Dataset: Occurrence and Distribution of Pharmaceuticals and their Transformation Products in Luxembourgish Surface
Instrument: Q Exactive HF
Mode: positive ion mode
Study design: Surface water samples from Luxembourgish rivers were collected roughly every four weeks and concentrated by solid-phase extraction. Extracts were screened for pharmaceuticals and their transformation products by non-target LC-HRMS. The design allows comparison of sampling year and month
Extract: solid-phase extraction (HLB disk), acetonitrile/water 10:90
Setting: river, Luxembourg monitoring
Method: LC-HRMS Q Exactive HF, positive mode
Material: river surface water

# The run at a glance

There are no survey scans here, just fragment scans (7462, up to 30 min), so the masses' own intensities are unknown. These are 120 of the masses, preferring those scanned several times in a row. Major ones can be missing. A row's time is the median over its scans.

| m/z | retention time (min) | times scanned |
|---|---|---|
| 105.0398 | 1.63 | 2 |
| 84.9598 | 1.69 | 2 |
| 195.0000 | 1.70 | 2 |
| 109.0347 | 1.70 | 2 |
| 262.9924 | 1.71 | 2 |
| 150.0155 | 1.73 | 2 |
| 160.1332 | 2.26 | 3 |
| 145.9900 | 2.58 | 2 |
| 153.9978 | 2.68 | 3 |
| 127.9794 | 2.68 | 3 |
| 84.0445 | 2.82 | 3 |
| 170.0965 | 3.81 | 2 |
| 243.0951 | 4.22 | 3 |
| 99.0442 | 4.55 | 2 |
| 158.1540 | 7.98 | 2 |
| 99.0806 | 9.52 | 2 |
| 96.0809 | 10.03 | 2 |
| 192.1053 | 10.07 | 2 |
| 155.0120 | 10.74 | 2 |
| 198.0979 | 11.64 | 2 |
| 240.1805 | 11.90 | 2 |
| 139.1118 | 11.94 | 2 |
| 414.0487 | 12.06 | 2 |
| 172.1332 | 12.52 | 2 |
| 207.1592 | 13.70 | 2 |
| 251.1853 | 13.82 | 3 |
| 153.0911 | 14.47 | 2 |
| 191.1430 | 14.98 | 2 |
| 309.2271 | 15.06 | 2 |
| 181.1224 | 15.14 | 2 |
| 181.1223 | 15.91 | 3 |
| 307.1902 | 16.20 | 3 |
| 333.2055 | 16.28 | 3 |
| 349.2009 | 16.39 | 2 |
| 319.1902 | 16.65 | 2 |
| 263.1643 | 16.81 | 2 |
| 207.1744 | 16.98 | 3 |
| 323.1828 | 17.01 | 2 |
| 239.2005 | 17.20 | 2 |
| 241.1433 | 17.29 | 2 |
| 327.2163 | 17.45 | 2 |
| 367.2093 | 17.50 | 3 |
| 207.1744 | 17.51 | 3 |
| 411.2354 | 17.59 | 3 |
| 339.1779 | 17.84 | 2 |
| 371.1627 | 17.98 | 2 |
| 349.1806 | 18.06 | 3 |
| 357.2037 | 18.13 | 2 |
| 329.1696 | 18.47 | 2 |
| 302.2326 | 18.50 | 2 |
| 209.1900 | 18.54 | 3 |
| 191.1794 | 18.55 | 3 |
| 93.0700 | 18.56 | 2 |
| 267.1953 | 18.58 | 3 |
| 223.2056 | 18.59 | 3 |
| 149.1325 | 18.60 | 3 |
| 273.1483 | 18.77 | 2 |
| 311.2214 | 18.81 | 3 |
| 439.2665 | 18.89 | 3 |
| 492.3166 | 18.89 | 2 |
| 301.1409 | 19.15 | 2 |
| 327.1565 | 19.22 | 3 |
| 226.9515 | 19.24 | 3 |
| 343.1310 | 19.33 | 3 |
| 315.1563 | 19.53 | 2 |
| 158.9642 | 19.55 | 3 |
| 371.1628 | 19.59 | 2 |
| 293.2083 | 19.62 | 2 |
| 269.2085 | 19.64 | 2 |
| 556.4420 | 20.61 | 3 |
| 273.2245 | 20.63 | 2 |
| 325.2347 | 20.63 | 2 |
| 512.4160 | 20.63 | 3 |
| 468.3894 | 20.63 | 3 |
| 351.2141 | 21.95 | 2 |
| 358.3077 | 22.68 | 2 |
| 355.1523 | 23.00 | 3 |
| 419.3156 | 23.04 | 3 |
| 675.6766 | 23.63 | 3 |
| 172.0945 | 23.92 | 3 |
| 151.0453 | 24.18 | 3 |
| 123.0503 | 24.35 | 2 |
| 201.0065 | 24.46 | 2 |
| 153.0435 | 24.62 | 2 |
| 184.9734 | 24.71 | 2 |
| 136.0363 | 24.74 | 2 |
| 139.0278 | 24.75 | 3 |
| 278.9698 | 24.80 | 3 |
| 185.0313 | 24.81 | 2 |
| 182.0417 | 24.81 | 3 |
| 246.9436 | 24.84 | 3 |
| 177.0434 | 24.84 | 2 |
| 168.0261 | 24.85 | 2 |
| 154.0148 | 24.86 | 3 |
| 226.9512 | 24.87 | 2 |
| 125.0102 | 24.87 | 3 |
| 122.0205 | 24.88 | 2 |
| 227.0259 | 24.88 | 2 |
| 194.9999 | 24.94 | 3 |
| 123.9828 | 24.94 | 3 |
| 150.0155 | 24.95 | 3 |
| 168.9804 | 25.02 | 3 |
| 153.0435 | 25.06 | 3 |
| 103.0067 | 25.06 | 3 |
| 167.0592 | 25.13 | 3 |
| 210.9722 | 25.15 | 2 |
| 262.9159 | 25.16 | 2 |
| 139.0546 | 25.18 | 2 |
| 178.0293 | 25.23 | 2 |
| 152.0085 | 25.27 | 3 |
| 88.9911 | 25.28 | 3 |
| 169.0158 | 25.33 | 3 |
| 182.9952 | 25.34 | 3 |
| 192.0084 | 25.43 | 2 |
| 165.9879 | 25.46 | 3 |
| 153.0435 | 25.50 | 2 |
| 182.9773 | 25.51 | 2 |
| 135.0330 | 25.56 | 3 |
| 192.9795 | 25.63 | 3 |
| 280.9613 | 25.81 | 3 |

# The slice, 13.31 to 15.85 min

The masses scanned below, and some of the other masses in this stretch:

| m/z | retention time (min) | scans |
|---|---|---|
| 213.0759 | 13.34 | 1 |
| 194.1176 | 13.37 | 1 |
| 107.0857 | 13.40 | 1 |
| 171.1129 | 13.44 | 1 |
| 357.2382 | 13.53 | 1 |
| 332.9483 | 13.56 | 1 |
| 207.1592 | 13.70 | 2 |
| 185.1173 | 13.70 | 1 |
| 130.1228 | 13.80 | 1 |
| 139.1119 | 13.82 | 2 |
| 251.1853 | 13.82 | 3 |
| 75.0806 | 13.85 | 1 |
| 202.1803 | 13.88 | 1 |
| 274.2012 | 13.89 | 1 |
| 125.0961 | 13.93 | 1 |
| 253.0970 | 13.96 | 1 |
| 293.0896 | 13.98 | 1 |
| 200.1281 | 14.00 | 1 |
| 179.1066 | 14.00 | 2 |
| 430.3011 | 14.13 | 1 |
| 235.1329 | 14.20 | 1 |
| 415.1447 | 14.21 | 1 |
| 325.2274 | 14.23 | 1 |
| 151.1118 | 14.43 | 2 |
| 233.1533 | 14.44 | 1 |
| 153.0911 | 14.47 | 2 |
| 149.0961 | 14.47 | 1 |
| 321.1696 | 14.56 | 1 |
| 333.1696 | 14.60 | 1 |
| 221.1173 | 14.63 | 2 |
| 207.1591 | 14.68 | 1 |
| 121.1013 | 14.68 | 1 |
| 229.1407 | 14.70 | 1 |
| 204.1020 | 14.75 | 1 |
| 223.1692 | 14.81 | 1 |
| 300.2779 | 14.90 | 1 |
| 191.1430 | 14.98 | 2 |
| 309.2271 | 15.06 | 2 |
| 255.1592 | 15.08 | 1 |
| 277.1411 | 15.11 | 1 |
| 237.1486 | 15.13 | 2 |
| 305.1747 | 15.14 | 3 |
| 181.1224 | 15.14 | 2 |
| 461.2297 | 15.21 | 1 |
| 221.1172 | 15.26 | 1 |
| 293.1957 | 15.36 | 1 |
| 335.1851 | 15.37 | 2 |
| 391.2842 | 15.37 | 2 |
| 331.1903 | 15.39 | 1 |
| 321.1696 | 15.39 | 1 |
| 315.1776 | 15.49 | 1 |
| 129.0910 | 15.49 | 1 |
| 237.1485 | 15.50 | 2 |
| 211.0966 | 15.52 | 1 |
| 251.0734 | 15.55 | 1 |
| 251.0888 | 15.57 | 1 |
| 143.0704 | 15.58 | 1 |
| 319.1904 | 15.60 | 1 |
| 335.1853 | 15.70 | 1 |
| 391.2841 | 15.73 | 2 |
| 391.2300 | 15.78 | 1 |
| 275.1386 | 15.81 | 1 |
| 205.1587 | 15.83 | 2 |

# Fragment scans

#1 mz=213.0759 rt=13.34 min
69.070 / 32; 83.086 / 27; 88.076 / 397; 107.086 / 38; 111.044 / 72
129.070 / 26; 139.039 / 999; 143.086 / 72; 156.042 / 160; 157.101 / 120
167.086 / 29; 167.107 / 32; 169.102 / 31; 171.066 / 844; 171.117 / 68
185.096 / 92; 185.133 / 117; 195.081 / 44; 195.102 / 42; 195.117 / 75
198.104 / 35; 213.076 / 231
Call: Likely formula C10H12O5 ([M+H]+, ion C10H13O5+).
Chance of each structure for C10H12O5 [M+H]+:
  (4-hydroxy-3,5-dimethoxyphenyl) acetate, COc1cc(OC(C)=O)cc(OC)c1O (0.08)
  (2-hydroxy-4,5-dimethoxyphenyl) acetate, COc1cc(O)c(OC(C)=O)cc1OC (0.03)
  something else (0.89)
Fragment ions:
  m/z 213.076 precursor
  m/z 171.066 C8H11O4+ loss of C2H2O
  m/z 156.042 C7H8O4+•
  m/z 139.039 C7H7O3+ loss of C3H6O2
  m/z 111.044 C6H7O2+ loss of C4H6O3

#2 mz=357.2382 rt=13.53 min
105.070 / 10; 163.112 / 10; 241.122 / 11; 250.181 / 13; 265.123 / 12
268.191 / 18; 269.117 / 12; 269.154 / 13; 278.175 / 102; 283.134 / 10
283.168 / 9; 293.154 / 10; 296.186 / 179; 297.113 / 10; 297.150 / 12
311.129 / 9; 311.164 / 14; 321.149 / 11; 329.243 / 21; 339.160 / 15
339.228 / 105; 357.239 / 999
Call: Composition C18H33N2O5+; not identified further.
Fragment ions:
  m/z 357.239 precursor
  m/z 339.228 C18H31N2O4+ loss of H2O
  m/z 329.243 C17H33N2O4+ loss of CO
  m/z 296.186 C16H26NO4+ loss of C2H7NO
  m/z 278.175 C16H24NO3+
  m/z 268.191 C15H26NO3+ loss of C3H7NO2
  m/z 250.181 C15H24NO2+ loss of C3H9NO3
  m/z 163.112 C11H15O+ loss of C7H18N2O4
  m/z 105.070 C8H9+

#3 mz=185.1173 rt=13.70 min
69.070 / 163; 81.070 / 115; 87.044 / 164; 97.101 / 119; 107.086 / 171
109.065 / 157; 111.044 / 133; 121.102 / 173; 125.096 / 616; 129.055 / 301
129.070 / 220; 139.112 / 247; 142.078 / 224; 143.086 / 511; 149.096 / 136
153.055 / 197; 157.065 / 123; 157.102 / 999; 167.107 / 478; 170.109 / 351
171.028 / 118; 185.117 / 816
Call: Likely formula C10H16O3 ([M+H]+, ion C10H17O3+).
Fragment ions:
  m/z 185.117 precursor
  m/z 167.107 C10H15O2+ loss of H2O
  m/z 149.096 C10H13O+ loss of 2 H2O
  m/z 139.112 C9H15O+ loss of CH2O2
  m/z 129.055 C6H9O3+ loss of C4H8
  m/z 125.096 C8H13O+ loss of C2H4O2
  m/z 121.102 C9H13+ loss of CH2O2 + H2O
  m/z 111.044 C6H7O2+ loss of C4H10O
  m/z 109.065 C7H9O+ loss of C3H8O2
  m/z 107.086 C8H11+ loss of C2H6O3
  m/z 97.101 C7H13+ loss of C3H4O3
  m/z 87.044 C4H7O2+ loss of C6H10O
  m/z 81.070 C6H9+ loss of C4H8O3
  m/z 69.070 C5H9+ loss of C5H8O3

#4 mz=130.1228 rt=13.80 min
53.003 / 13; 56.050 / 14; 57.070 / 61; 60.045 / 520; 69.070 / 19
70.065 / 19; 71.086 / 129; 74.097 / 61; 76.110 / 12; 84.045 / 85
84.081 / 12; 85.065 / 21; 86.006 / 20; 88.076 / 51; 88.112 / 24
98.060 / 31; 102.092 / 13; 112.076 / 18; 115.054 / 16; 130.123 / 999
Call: Likely formula C7H15NO ([M+H]+, ion C7H16NO+).
Chance of each structure for C7H15NO [M+H]+:
  N-pentylacetamide, CCCCCNC(C)=O (0.07)
  N-(3-Methylbutyl)acetamide, CC(=O)NCCC(C)C (0.04)
  something else (0.89)
Fragment ions:
  m/z 130.123 precursor
  m/z 88.112 C5H14N+ loss of C2H2O
  m/z 88.076 C4H10NO+ loss of C3H6
  m/z 85.065 C5H9O+ loss of C2H7N
  m/z 74.097 C4H12N+ loss of C3H4O
  m/z 71.086 C5H11+ loss of C2H5NO
  m/z 60.045 C2H6NO+ loss of C5H10
  m/z 57.070 C4H9+ loss of C3H7NO

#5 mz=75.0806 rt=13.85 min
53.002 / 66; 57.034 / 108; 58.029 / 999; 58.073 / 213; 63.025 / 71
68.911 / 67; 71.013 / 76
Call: Likely formula C4H10O ([M+H]+, ion C4H11O+).

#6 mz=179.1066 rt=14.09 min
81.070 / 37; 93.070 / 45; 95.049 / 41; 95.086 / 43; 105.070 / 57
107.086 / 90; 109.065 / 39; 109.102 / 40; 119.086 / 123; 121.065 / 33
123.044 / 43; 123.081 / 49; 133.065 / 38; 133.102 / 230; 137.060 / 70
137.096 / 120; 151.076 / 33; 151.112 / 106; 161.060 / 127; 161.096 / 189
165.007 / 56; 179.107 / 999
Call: Likely formula C11H14O2 ([M+H]+, ion C11H15O2+).
Chance of each structure:
  Loliolide, CC1(C)CC(O)CC2(C)OC(=O)C=C12 as [M+H-H2O]+ (0.19)
  4a,7-dimethyl-6,8a-dihydro-5H-chromen-2-one, CC1=CC2OC(=O)C=CC2(C)CC1 as [M+H]+ (0.04)
  something else (0.77)
Fragment ions:
  m/z 179.107 precursor
  m/z 161.096 C11H13O+ loss of H2O
  m/z 151.112 C10H15O+ loss of CO
  m/z 151.076 C9H11O2+ loss of C2H4
  m/z 137.096 C9H13O+ loss of C2H2O
  m/z 137.060 C8H9O2+ loss of C3H6
  m/z 133.102 C10H13+ loss of CH2O2
  m/z 133.065 C9H9O+ loss of C2H6O
  m/z 123.081 C8H11O+ loss of C3H4O
  m/z 123.044 C7H7O2+ loss of C4H8
  m/z 121.065 C8H9O+ loss of C3H6O
  m/z 119.086 C9H11+ loss of C2H4O2
  m/z 109.102 C8H13+ loss of C3H2O2
  m/z 109.065 C7H9O+ loss of C4H6O
  m/z 107.086 C8H11+ loss of C3H4O2
  m/z 105.070 C8H9+ loss of C3H6O2
  m/z 95.086 C7H11+ loss of C4H4O2
  m/z 95.049 C6H7O+ loss of C5H8O
  m/z 93.070 C7H9+ loss of C4H6O2
  m/z 81.070 C6H9+ loss of C5H6O2

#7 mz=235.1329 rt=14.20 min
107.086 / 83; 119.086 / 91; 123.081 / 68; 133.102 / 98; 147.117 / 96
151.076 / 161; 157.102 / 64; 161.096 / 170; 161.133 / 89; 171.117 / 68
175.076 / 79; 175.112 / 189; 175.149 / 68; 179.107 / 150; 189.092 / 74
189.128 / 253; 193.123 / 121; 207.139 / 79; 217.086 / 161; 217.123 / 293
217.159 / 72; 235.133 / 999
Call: Mass differences fit H2O to 217.123, C2H2O to 193.123, CH2O2 to 189.128, C2H4O2 to 175.112. Fragments with one fitting formula: 171.117 C13H15+, 161.133 C12H17+, 157.102 C12H13+, 147.117 C11H15+, 133.102 C10H13+, 123.081 C8H11O+, 119.086 C9H11+, 107.086 C8H11+.

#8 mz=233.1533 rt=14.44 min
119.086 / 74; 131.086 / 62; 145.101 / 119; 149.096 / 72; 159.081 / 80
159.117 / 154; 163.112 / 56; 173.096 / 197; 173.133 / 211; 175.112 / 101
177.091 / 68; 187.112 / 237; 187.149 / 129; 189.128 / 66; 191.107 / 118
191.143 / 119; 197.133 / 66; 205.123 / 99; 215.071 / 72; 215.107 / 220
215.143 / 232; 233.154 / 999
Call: Composition C15H21O2+; not identified further.
Fragment ions:
  m/z 233.154 precursor
  m/z 215.143 C15H19O+ loss of H2O
  m/z 205.123 C13H17O2+ loss of C2H4
  m/z 197.133 C15H17+ loss of 2 H2O
  m/z 191.143 C13H19O+ loss of C2H2O
  m/z 191.107 C12H15O2+ loss of C3H6
  m/z 189.128 C13H17O+ loss of C2H4O
  m/z 187.149 C14H19+ loss of CH2O2
  m/z 187.112 C13H15O+ loss of C2H6O
  m/z 177.091 C11H13O2+ loss of C4H8
  m/z 175.112 C12H15O+ loss of C3H6O
  m/z 173.133 C13H17+ loss of C2H4O2
  m/z 173.096 C12H13O+ loss of C3H8O
  m/z 163.112 C11H15O+ loss of C4H6O
  m/z 159.117 C12H15+ loss of C3H6O2
  m/z 159.081 C11H11O+ loss of C4H10O
  m/z 149.096 C10H13O+ loss of C5H8O
  m/z 145.101 C11H13+ loss of C4H8O2
  m/z 131.086 C10H11+ loss of C5H10O2
  m/z 119.086 C9H11+ loss of C6H10O2

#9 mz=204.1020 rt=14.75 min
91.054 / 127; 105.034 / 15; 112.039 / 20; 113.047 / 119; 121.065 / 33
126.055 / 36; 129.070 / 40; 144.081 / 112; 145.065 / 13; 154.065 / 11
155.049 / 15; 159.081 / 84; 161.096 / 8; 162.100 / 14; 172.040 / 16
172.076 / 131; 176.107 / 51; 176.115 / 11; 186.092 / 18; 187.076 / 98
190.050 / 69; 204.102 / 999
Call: Composition C12H14NO2+; not identified further.
Fragment ions:
  m/z 204.102 precursor
  m/z 187.076 C12H11O2+ loss of NH3
  m/z 186.092 C12H12NO+ loss of H2O
  m/z 176.107 C11H14NO+ loss of CO
  m/z 172.076 C11H10NO+ loss of CH4O
  m/z 161.096 C11H13O+ loss of HNCO
  m/z 159.081 C11H11O+ loss of CH3NO
  m/z 155.049 C11H7O+
  m/z 154.065 C11H8N+
  m/z 145.065 C10H9O+ loss of C2H5NO
  m/z 144.081 C10H10N+ loss of C2H4O2
  m/z 129.070 C10H9+ loss of C2H5NO2
  m/z 126.055 C6H8NO2+ loss of C6H6
  m/z 121.065 C8H9O+ loss of C4H5NO
  m/z 112.039 C5H6NO2+ loss of C7H8
  m/z 105.034 C7H5O+ loss of C5H9NO
  m/z 91.054 C7H7+ loss of C5H7NO2

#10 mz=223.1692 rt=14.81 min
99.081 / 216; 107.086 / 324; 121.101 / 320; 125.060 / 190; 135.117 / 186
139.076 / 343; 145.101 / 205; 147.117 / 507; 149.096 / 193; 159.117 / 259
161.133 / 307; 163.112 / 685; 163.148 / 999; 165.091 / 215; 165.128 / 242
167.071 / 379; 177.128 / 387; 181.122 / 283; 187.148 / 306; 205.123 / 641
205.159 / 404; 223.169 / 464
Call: Likely formula C14H22O2 ([M+H]+, ion C14H23O2+).
Fragment ions:
  m/z 223.169 precursor
  m/z 205.159 C14H21O+ loss of H2O
  m/z 187.148 C14H19+ loss of 2 H2O
  m/z 181.122 C11H17O2+ loss of C3H6
  m/z 177.128 C12H17O+ loss of C2H6O
  m/z 165.128 C11H17O+ loss of C3H6O
  m/z 165.091 C10H13O2+ loss of C4H10
  m/z 163.148 C12H19+ loss of C2H4O2
  m/z 163.112 C11H15O+ loss of C3H8O
  m/z 161.133 C12H17+ loss of C2H6O2
  m/z 159.117 C12H15+
  m/z 149.096 C10H13O+ loss of C4H10O
  m/z 147.117 C11H15+ loss of C3H8O2
  m/z 145.101 C11H13+
  m/z 139.076 C8H11O2+ loss of C6H12
  m/z 135.117 C10H15+ loss of C4H8O2
  m/z 125.060 C7H9O2+ loss of C7H14
  m/z 121.101 C9H13+ loss of C5H10O2
  m/z 107.086 C8H11+ loss of C6H12O2
  m/z 99.081 C6H11O+ loss of C8H12O

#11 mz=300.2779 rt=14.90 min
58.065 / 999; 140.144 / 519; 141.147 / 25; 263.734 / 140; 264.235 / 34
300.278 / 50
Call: Fragments with one fitting formula: 58.065 C3H8N+.

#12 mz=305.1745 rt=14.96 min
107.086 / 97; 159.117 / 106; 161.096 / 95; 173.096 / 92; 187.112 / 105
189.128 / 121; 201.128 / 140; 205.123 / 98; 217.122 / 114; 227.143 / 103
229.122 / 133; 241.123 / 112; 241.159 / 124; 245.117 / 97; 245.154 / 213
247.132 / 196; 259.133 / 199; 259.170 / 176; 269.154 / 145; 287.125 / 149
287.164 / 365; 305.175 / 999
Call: Level 3: related to the [M+H]+ ion of parthenolide, C=C1C(=O)OC2C1CCC(C)=CCCC1(C)OC21, with +C3H4O (+56.0262 Da). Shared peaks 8, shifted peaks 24. Ion C18H25O4+, neutral C18H24O4. The formula is firmer than the structure.
Fragment ions:
  m/z 305.175 precursor
  m/z 287.164 C18H23O3+ loss of H2O
  m/z 269.154 C18H21O2+ loss of 2 H2O
  m/z 259.170 C17H23O2+ loss of CH2O2
  m/z 259.133 C16H19O3+ loss of C2H6O
  m/z 247.132 C15H19O3+ loss of C3H6O
  m/z 245.154 C16H21O2+ loss of C2H4O2
  m/z 245.117 C15H17O3+ loss of C3H8O
  m/z 241.159 C17H21O+ loss of CH2O2 + H2O
  m/z 229.122 C15H17O2+ loss of C3H8O2
  m/z 227.143 C16H19O+ loss of C2H6O3
  m/z 217.122 C14H17O2+ loss of C4H8O2
  m/z 201.128 C14H17O+ loss of C4H8O3
  m/z 189.128 C13H17O+ loss of C5H8O3
  m/z 187.112 C13H15O+ loss of C5H10O3
  m/z 173.096 C12H13O+ loss of C6H12O3
  m/z 161.096 C11H13O+ loss of C7H12O3
  m/z 159.117 C12H15+ loss of C6H10O4
  m/z 107.086 C8H11+ loss of C10H14O4

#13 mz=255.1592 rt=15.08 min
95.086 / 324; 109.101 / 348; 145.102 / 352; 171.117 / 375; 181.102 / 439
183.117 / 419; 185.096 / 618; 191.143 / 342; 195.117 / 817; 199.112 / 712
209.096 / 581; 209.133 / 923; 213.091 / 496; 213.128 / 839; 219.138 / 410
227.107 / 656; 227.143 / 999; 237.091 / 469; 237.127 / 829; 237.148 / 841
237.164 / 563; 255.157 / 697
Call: Tentative composition C14H23O4+. A better scan would help confirm this.

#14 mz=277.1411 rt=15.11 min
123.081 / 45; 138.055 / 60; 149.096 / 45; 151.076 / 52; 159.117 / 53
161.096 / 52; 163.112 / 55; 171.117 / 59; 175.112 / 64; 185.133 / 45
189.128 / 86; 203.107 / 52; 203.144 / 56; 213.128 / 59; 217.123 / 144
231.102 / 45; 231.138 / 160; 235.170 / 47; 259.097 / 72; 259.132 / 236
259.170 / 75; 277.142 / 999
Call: Composition C14H22NaO4+; not identified further. This ion alone may not settle the call.
Fragment ions:
  m/z 277.142 precursor
  m/z 217.123 C14H17O2+
  m/z 203.144 C14H19O+
  m/z 203.107 C13H15O2+
  m/z 189.128 C13H17O+
  m/z 185.133 C14H17+
  m/z 175.112 C12H15O+
  m/z 171.117 C13H15+
  m/z 163.112 C11H15O+ loss of C3H7NaO3
  m/z 161.096 C11H13O+
  m/z 159.117 C12H15+
  m/z 151.076 C9H11O2+ loss of C5H11NaO2
  m/z 149.096 C10H13O+ loss of C4H9NaO3
  m/z 123.081 C8H11O+ loss of C6H11NaO3

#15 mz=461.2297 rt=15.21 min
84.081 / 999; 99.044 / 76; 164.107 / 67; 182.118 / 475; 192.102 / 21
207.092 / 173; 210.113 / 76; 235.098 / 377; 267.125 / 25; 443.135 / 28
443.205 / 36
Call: Likely formula C25H28N6O3 ([M+H]+, ion C25H29N6O3+). Class: Benzene and substituted derivatives.
Chance of each structure for C25H28N6O3 [M+H]+:
  CC(=O)CCC(=O)NC1(C(=O)NCc2ccc(-c3ccccc3-c3nn[nH]n3)cc2)CCCC1 (in silico) (0.13)
  O=CCCCC(=O)NC1(C(=O)NCc2ccc(-c3ccccc3-c3nn[nH]n3)cc2)CCCC1 (0.10)
  something else (0.77)
Fragment ions:
  m/z 235.098 C14H11N4+
  m/z 210.113 C11H16NO3+
  m/z 207.092 C14H11N2+
  m/z 182.118 C10H16NO2+
  m/z 164.107 C10H14NO+
  m/z 99.044 C5H7O2+
  m/z 84.081 C5H10N+

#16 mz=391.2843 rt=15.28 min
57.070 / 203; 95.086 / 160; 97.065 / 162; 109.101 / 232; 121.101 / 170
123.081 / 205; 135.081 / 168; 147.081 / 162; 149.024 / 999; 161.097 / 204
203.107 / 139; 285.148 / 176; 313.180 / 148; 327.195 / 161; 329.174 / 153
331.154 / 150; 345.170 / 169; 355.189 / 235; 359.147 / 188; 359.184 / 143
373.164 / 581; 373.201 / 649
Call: Composition C24H39O4+; not identified further.
Chance of each structure for C24H38O4 [M+H]+:
  Dioctyl Phthalate, CCCCCCCCOC(=O)c1ccccc1C(=O)OCCCCCCCC (0.06)
  CCCCCCC(C)OC(=O)c1ccccc1C(=O)OC(C)CCCCCC (0.04)
  something else (0.90)
Fragment ions:
  m/z 203.107 C13H15O2+ loss of C11H24O2
  m/z 161.097 C11H13O+
  m/z 149.024 C8H5O3+
  m/z 147.081 C10H11O+
  m/z 135.081 C9H11O+
  m/z 123.081 C8H11O+
  m/z 121.101 C9H13+
  m/z 109.101 C8H13+
  m/z 97.065 C6H9O+
  m/z 95.086 C7H11+
  m/z 57.070 C4H9+

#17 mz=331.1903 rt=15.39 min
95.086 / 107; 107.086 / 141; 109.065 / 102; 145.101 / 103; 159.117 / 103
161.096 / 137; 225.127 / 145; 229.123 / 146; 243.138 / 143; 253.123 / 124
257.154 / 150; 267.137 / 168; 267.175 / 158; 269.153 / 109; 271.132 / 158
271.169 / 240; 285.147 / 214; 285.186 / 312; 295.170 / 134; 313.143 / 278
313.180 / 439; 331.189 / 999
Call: Composition C20H27O4+; not identified further.
Fragment ions:
  m/z 331.189 precursor
  m/z 313.180 C20H25O3+ loss of H2O
  m/z 295.170 C20H23O2+ loss of 2 H2O
  m/z 285.186 C19H25O2+ loss of CH2O2
  m/z 271.169 C18H23O2+ loss of C2H4O2
  m/z 271.132 C17H19O3+ loss of C3H8O
  m/z 269.153 C18H21O2+ loss of C2H6O2
  m/z 267.175 C19H23O+ loss of CH2O2 + H2O
  m/z 257.154 C17H21O2+ loss of C3H6O2
  m/z 253.123 C17H17O2+
  m/z 243.138 C16H19O2+ loss of C4H8O2
  m/z 229.123 C15H17O2+ loss of C5H10O2
  m/z 225.127 C16H17O+ loss of C4H10O3
  m/z 161.096 C11H13O+ loss of C9H14O3
  m/z 159.117 C12H15+ loss of C8H12O4
  m/z 145.101 C11H13+ loss of C9H14O4
  m/z 109.065 C7H9O+
  m/z 107.086 C8H11+
  m/z 95.086 C7H11+

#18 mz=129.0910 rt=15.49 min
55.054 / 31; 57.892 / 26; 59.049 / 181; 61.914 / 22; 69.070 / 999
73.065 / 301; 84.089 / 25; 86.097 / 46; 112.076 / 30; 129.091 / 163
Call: Likely formula C7H12O2 ([M+H]+, ion C7H13O2+).
Fragment ions:
  m/z 129.091 precursor
  m/z 73.065 C4H9O+ loss of C3H4O
  m/z 69.070 C5H9+ loss of C2H4O2
  m/z 59.049 C3H7O+ loss of C4H6O

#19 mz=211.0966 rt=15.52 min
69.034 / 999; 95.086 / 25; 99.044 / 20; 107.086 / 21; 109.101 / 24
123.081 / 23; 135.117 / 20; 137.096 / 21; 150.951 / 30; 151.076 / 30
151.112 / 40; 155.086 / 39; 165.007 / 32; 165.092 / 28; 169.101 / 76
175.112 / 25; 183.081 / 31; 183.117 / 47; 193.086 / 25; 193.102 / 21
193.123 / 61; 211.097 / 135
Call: Composition C11H15O4+; not identified further.
Fragment ions:
  m/z 211.097 precursor
  m/z 69.034 C4H5O+ loss of C7H10O3

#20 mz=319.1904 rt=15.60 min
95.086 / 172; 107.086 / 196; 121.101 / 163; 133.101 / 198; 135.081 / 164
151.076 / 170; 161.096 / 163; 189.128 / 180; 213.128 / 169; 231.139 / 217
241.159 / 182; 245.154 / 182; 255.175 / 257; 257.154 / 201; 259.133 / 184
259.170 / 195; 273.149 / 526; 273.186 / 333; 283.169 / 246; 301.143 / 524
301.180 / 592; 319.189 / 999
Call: Composition C19H27O4+; not identified further.
Fragment ions:
  m/z 319.189 precursor
  m/z 301.180 C19H25O3+ loss of H2O
  m/z 283.169 C19H23O2+ loss of 2 H2O
  m/z 273.186 C18H25O2+ loss of CH2O2
  m/z 273.149 C17H21O3+ loss of C2H6O
  m/z 259.170 C17H23O2+ loss of C2H4O2
  m/z 259.133 C16H19O3+ loss of C3H8O
  m/z 257.154 C17H21O2+ loss of C2H6O2
  m/z 255.175 C18H23O+ loss of CH2O2 + H2O
  m/z 245.154 C16H21O2+ loss of C3H6O2
  m/z 241.159 C17H21O+ loss of C2H6O3
  m/z 231.139 C15H19O2+ loss of C4H8O2
  m/z 213.128 C15H17O+ loss of C4H10O3
  m/z 189.128 C13H17O+ loss of C6H10O3
  m/z 161.096 C11H13O+ loss of C8H14O3
  m/z 151.076 C9H11O2+ loss of C10H16O2
  m/z 135.081 C9H11O+ loss of C10H16O3
  m/z 133.101 C10H13+ loss of C9H14O4
  m/z 121.101 C9H13+ loss of C10H14O4
  m/z 107.086 C8H11+
  m/z 95.086 C7H11+

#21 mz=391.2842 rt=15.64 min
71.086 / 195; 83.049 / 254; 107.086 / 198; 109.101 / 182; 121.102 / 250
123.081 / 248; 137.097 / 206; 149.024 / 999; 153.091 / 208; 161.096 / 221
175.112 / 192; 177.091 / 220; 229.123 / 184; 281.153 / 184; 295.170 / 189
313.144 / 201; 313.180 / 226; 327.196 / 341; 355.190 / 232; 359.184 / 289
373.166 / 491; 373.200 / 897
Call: Composition C24H39O4+; not identified further.
Fragment ions:
  m/z 177.091 C11H13O2+
  m/z 175.112 C12H15O+
  m/z 161.096 C11H13O+
  m/z 153.091 C9H13O2+
  m/z 149.024 C8H5O3+
  m/z 137.097 C9H13O+
  m/z 123.081 C8H11O+
  m/z 121.102 C9H13+
  m/z 109.101 C8H13+
  m/z 107.086 C8H11+
  m/z 83.049 C5H7O+
  m/z 71.086 C5H11+

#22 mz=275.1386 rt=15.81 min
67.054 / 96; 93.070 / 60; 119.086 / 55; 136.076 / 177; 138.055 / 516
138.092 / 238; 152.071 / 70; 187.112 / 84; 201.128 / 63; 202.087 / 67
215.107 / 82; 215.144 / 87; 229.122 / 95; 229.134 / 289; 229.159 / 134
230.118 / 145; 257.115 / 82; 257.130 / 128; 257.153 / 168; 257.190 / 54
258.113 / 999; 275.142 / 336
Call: Composition C15H19N2O3+; not identified further. This ion alone may not settle the call.
Fragment ions:
  m/z 275.142 precursor
  m/z 258.113 C15H16NO3+ loss of NH3
  m/z 257.130 C15H17N2O2+ loss of H2O
  m/z 230.118 C14H16NO2+ loss of CH3NO
  m/z 229.134 C14H17N2O+ loss of CH2O2
  m/z 215.107 C14H15O2+ loss of CH4N2O
  m/z 202.087 C12H12NO2+ loss of C3H7NO
  m/z 201.128 C14H17O+ loss of CH2N2O2
  m/z 187.112 C13H15O+ loss of C2H4N2O2
  m/z 152.071 C8H10NO2+ loss of C7H9NO
  m/z 138.092 C8H12NO+ loss of C7H7NO2
  m/z 138.055 C7H8NO2+ loss of C8H11NO
  m/z 136.076 C8H10NO+ loss of C7H9NO2
  m/z 119.086 C9H11+ loss of C6H8N2O3
  m/z 93.070 C7H9+ loss of C8H10N2O3
  m/z 67.054 C5H7+

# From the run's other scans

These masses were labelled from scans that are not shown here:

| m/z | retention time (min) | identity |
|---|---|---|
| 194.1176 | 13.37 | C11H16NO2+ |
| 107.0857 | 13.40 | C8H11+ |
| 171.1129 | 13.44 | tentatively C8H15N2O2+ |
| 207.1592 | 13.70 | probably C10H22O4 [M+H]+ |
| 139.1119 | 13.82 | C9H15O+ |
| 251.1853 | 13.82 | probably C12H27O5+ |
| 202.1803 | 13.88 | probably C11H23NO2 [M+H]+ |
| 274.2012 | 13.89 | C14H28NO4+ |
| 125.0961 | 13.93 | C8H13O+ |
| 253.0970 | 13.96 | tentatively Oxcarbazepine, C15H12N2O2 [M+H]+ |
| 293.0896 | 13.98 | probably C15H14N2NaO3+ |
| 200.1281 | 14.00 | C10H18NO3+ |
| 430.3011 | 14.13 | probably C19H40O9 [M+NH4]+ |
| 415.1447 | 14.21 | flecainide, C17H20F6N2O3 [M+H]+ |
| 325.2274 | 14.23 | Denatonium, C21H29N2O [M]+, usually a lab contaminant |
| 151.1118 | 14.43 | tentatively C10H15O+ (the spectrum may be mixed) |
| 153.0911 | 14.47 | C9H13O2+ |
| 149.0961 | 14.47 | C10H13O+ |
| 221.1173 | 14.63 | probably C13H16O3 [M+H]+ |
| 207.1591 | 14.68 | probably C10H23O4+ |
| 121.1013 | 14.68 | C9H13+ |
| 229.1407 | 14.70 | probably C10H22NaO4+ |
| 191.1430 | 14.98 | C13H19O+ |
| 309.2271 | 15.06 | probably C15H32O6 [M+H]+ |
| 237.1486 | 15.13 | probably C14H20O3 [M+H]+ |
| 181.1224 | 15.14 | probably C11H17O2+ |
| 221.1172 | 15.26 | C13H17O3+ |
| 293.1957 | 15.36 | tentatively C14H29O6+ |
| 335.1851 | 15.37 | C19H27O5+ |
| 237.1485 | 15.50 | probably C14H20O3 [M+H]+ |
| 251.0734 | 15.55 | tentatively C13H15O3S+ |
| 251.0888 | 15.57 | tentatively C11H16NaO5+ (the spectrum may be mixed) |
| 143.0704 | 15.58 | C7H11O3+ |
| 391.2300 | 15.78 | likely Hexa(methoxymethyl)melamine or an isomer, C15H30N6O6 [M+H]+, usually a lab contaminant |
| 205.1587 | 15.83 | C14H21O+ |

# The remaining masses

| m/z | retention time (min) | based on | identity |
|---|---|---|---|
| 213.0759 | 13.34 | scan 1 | probably C10H12O5 [M+H]+ |
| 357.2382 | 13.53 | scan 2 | C18H33N2O5+ |
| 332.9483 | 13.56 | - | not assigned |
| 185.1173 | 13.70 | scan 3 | probably C10H16O3 [M+H]+ |
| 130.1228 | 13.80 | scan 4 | probably C7H15NO [M+H]+ |
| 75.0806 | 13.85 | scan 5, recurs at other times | probably C4H10O [M+H]+ (perhaps background, or a peak's tail) |
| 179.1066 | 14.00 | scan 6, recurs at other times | probably C11H14O2 [M+H]+ (perhaps background, or a peak's tail) |
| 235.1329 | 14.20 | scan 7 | not assigned |
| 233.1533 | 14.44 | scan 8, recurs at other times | C15H21O2+ (perhaps background, or a peak's tail) |
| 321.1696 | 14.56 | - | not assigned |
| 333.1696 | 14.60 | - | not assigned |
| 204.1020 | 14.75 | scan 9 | C12H14NO2+ |
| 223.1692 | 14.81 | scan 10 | probably C14H22O2 [M+H]+ |
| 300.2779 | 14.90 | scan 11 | not assigned |
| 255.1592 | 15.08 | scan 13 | tentatively C14H23O4+ |
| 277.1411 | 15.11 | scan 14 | probably C14H22NaO4+ |
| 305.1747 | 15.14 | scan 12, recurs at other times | probably C18H24O4 [M+H]+ (perhaps background, or a peak's tail) |
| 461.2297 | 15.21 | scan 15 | probably C25H28N6O3 [M+H]+ |
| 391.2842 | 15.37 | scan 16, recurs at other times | C24H39O4+ (perhaps background, or a peak's tail) |
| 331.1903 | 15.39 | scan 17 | C20H27O4+ |
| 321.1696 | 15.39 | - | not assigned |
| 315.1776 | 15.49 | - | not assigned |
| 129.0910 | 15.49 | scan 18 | probably C7H12O2 [M+H]+ |
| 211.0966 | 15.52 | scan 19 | C11H15O4+ |
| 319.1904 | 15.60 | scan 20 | C19H27O4+ |
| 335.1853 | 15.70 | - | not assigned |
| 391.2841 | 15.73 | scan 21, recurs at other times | C24H39O4+ (perhaps background, or a peak's tail) |
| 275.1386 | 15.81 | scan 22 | probably C15H19N2O3+ |